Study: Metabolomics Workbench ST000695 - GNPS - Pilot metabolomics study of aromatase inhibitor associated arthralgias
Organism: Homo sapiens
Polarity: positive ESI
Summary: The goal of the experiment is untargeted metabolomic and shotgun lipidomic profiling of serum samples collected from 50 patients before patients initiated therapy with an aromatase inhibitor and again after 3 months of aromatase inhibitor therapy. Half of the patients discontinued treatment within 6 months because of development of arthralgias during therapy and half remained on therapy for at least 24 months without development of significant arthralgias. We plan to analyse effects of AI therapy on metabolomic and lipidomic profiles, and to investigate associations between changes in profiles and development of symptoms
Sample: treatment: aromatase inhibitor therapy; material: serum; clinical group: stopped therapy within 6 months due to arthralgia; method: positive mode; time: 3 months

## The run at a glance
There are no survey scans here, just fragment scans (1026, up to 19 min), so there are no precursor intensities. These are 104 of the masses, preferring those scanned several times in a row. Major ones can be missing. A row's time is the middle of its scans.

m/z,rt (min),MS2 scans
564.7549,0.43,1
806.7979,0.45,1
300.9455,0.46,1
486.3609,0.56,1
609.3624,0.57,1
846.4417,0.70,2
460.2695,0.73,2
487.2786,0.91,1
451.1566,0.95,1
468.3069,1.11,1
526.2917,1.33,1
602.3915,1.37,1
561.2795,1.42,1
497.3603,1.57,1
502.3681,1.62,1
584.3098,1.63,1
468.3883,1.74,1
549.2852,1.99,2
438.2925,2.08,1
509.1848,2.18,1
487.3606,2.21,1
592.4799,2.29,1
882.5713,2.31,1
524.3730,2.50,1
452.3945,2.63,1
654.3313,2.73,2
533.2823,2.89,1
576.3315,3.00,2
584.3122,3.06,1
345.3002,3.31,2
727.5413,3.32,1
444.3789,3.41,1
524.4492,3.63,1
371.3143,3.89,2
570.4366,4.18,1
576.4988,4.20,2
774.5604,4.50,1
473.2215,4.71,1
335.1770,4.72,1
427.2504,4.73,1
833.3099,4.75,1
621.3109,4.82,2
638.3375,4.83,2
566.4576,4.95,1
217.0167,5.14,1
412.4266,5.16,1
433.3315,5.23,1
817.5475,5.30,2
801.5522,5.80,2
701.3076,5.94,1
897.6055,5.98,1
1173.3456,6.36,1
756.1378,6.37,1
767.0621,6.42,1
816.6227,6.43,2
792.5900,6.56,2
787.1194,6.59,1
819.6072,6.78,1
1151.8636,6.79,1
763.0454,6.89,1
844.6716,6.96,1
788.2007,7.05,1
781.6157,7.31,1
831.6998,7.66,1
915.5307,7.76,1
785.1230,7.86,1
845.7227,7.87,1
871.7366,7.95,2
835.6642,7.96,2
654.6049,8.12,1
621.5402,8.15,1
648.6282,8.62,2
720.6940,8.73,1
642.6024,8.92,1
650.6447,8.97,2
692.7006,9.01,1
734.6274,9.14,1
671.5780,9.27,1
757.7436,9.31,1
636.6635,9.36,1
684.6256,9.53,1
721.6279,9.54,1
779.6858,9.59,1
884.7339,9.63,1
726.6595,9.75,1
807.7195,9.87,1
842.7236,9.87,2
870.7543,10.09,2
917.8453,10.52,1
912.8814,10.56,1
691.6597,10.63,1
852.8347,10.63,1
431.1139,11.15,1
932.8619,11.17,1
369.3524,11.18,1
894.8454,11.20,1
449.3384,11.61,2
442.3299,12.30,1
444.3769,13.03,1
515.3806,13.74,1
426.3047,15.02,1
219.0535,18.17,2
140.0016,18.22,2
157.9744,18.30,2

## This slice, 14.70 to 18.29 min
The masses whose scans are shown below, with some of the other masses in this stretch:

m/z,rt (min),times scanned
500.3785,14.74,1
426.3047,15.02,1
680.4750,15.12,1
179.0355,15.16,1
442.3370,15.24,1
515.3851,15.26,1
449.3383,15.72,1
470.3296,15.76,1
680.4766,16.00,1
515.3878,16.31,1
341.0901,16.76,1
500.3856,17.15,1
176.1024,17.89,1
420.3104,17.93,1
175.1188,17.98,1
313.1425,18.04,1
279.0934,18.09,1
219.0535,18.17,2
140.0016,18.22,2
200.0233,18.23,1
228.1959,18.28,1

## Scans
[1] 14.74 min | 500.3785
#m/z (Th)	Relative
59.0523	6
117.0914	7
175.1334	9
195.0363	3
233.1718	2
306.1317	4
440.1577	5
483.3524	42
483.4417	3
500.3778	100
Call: Tentatively PPG (8), CC(O)COC(C)COC(C)COC(C)COC(C)COC(C)COC(C)COC(C)CO or a related isomer (C24H50O9, [M+NH4]+). Likely class: Organooxygen compounds.
Peaks:
  m/z 117.0914 C6H13O2+
  m/z 175.1334 C9H19O3+
  m/z 483.3524 C24H51O9+ (NH3 lost)
  m/z 500.3778 precursor
Structure candidates for C24H50O9 [M+NH4]+, most likely first:
  PPG (8), CC(O)COC(C)COC(C)COC(C)COC(C)COC(C)COC(C)COC(C)CO, p=0.09
  CC(O)COC(C)COC(C)COC(C)COCC(C)OCC(C)OCC(C)OCC(C)O, p=0.07
  OCCCOCCCOCCCOCCCOCCCOCCCOCCCOCCCO, p=0.06
  none of these, p=0.78

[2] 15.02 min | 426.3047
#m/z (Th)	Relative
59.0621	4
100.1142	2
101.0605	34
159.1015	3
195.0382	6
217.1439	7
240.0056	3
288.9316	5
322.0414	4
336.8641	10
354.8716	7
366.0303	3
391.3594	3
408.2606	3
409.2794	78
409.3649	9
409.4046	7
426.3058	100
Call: Tentative composition C20H44NO8+.
Peaks:
  m/z 101.0605 C5H9O2+
  m/z 159.1015 C8H15O3+
  m/z 217.1439 C11H21O4+
  m/z 409.2794 C20H41O8+ (NH3 lost)
  m/z 426.3058 precursor
Structure candidates for C20H40O8 [M+NH4]+, most likely first:
  CC(=O)OCC(C)OCC(C)OCC(C)OCC(C)OCC(C)OCC(C)O (in silico), p=0.11
  none of these, p=0.89

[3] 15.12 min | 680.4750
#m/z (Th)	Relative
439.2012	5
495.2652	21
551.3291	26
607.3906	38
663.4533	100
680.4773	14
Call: [M+NH4]+ of C42H63O4P; probably Tris(2,4-di-tert-butylphenyl)phosphate, CC(C)(C)c1ccc(OP(=O)(Oc2ccc(C(C)(C)C)cc2C(C)(C)C)Oc2ccc(C(C)(C)C)cc2C(C)(C)C)c(C(C)(C)C)c1 or a near isomer. Likely class: Organic phosphoric acids and derivatives.
Peaks:
  m/z 439.2012 C26H32O4P+
  m/z 495.2652 C30H40O4P+
  m/z 551.3291 C34H48O4P+
  m/z 607.3906 C38H56O4P+ (C4H11N lost)
  m/z 663.4533 C42H64O4P+ (NH3 lost)
  m/z 680.4773 precursor
Structure candidates for C42H63O4P [M+NH4]+, most likely first:
  Tris(2,4-di-tert-butylphenyl)phosphate, CC(C)(C)c1ccc(OP(=O)(Oc2ccc(C(C)(C)C)cc2C(C)(C)C)Oc2ccc(C(C)(C)C)cc2C(C)(C)C)c(C(C)(C)C)c1, p=0.41
  tris(3,5-ditert-butylphenyl) phosphate, CC(C)(C)c1cc(OP(=O)(Oc2cc(C(C)(C)C)cc(C(C)(C)C)c2)Oc2cc(C(C)(C)C)cc(C(C)(C)C)c2)cc(C(C)(C)C)c1, p=0.04
  none of these, p=0.55

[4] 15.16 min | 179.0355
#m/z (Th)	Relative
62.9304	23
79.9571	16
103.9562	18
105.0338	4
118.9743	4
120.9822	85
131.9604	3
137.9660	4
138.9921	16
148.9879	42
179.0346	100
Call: Likely inorganic or metal-containing ion.

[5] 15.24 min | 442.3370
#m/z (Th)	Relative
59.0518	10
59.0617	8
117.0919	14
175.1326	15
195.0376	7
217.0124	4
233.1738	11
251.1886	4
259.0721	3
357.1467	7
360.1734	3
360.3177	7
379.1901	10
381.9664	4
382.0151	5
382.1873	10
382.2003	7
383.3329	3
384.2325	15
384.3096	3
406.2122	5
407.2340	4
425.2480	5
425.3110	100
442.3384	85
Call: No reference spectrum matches. No confident formula. Neutral losses: NH3 to 425.3110. Small ions: 59.0617 C2H7N2+.

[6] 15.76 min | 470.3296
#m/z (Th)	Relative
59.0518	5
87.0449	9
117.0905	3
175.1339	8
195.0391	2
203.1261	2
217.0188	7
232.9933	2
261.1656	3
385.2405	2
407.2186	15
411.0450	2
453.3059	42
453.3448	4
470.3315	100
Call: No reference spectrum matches. No confident formula. Neutral losses: NH3 to 453.3059. Small ions: 87.0449 C4H7O2+.

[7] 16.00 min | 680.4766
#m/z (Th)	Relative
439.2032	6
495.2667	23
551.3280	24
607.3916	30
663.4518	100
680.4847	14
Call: [M+NH4]+ of C42H63O4P; probably Tris(2,4-di-tert-butylphenyl)phosphate, CC(C)(C)c1ccc(OP(=O)(Oc2ccc(C(C)(C)C)cc2C(C)(C)C)Oc2ccc(C(C)(C)C)cc2C(C)(C)C)c(C(C)(C)C)c1 or a near isomer. Likely class: Organic phosphoric acids and derivatives.
Peaks:
  m/z 439.2032 C26H32O4P+
  m/z 495.2667 C30H40O4P+
  m/z 551.3280 C34H48O4P+
  m/z 607.3916 C38H56O4P+ (C4H11N lost)
  m/z 663.4518 C42H64O4P+ (NH3 lost)
  m/z 680.4847 precursor
Structure candidates for C42H63O4P [M+NH4]+, most likely first:
  Tris(2,4-di-tert-butylphenyl)phosphate, CC(C)(C)c1ccc(OP(=O)(Oc2ccc(C(C)(C)C)cc2C(C)(C)C)Oc2ccc(C(C)(C)C)cc2C(C)(C)C)c(C(C)(C)C)c1, p=0.41
  tris(3,5-ditert-butylphenyl) phosphate, CC(C)(C)c1cc(OP(=O)(Oc2cc(C(C)(C)C)cc(C(C)(C)C)c2)Oc2cc(C(C)(C)C)cc(C(C)(C)C)c2)cc(C(C)(C)C)c1, p=0.04
  none of these, p=0.55

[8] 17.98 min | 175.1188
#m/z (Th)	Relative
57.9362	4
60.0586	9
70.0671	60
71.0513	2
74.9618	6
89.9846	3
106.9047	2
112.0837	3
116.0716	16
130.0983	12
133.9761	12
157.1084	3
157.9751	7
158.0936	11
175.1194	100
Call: The ion is C6H15N4O2+. This scan alone may not settle the call.

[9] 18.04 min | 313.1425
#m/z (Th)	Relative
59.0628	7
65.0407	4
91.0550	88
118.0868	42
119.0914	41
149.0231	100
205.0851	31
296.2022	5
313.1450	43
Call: [M+H]+ of C19H20O4; probably Benzyl butyl phthalate, CCCCOC(=O)c1ccccc1C(=O)OCc1ccccc1 or a near isomer. Likely class: Benzene and substituted derivatives.
Peaks:
  m/z 91.0550 C7H7+
  m/z 149.0231 C8H5O3+
  m/z 205.0851 C12H13O3+
  m/z 313.1450 precursor
Structure candidates for C19H20O4 [M+H]+, most likely first:
  Benzyl butyl phthalate, CCCCOC(=O)c1ccccc1C(=O)OCc1ccccc1, p=0.43
  none of these, p=0.57

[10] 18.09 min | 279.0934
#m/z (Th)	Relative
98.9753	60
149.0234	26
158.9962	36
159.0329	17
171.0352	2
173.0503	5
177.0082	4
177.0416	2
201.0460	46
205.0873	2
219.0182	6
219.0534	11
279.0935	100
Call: The ion is C18H16OP+. Much of the strong signal is not assigned to this ion.

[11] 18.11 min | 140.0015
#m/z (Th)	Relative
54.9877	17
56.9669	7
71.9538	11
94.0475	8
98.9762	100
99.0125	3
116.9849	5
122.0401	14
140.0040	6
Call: Likely inorganic or metal-containing ion.

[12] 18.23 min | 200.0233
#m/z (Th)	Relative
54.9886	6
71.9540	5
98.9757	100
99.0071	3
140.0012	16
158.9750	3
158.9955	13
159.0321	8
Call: Likely calcium adduct ion: CaC6H10NO4+.

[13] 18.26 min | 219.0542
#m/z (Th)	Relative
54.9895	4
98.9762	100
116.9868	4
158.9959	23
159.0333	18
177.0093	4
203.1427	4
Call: Likely metal adduct ion.

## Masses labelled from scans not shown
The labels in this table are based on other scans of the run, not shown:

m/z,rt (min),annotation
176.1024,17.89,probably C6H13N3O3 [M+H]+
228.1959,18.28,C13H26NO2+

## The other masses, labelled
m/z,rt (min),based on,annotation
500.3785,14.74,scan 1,"tentatively PPG (8) or an isomer, C24H50O9 [M+NH4]+, usually a lab contaminant"
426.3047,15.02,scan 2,tentatively C20H44NO8+
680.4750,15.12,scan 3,"likely Tris(2,4-di-tert-butylphenyl)phosphate or an isomer, C42H63O4P [M+NH4]+, usually a lab contaminant"
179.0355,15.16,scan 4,probably an inorganic or metal-containing ion
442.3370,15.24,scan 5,unknown
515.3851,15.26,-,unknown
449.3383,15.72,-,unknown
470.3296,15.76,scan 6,unknown
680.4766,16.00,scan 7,"likely Tris(2,4-di-tert-butylphenyl)phosphate or an isomer, C42H63O4P [M+NH4]+, usually a lab contaminant"
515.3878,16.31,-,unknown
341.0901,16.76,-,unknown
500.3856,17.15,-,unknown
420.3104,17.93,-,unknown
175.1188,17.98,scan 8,probably C6H15N4O2+
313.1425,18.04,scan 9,"likely Benzyl butyl phthalate or an isomer, C19H20O4 [M+H]+, usually a lab contaminant"
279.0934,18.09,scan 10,probably C18H16OP+ (the spectrum may be mixed)
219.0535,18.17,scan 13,probably a metal adduct ion
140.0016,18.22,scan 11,probably an inorganic or metal-containing ion
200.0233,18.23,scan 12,probably a calcium adduct ion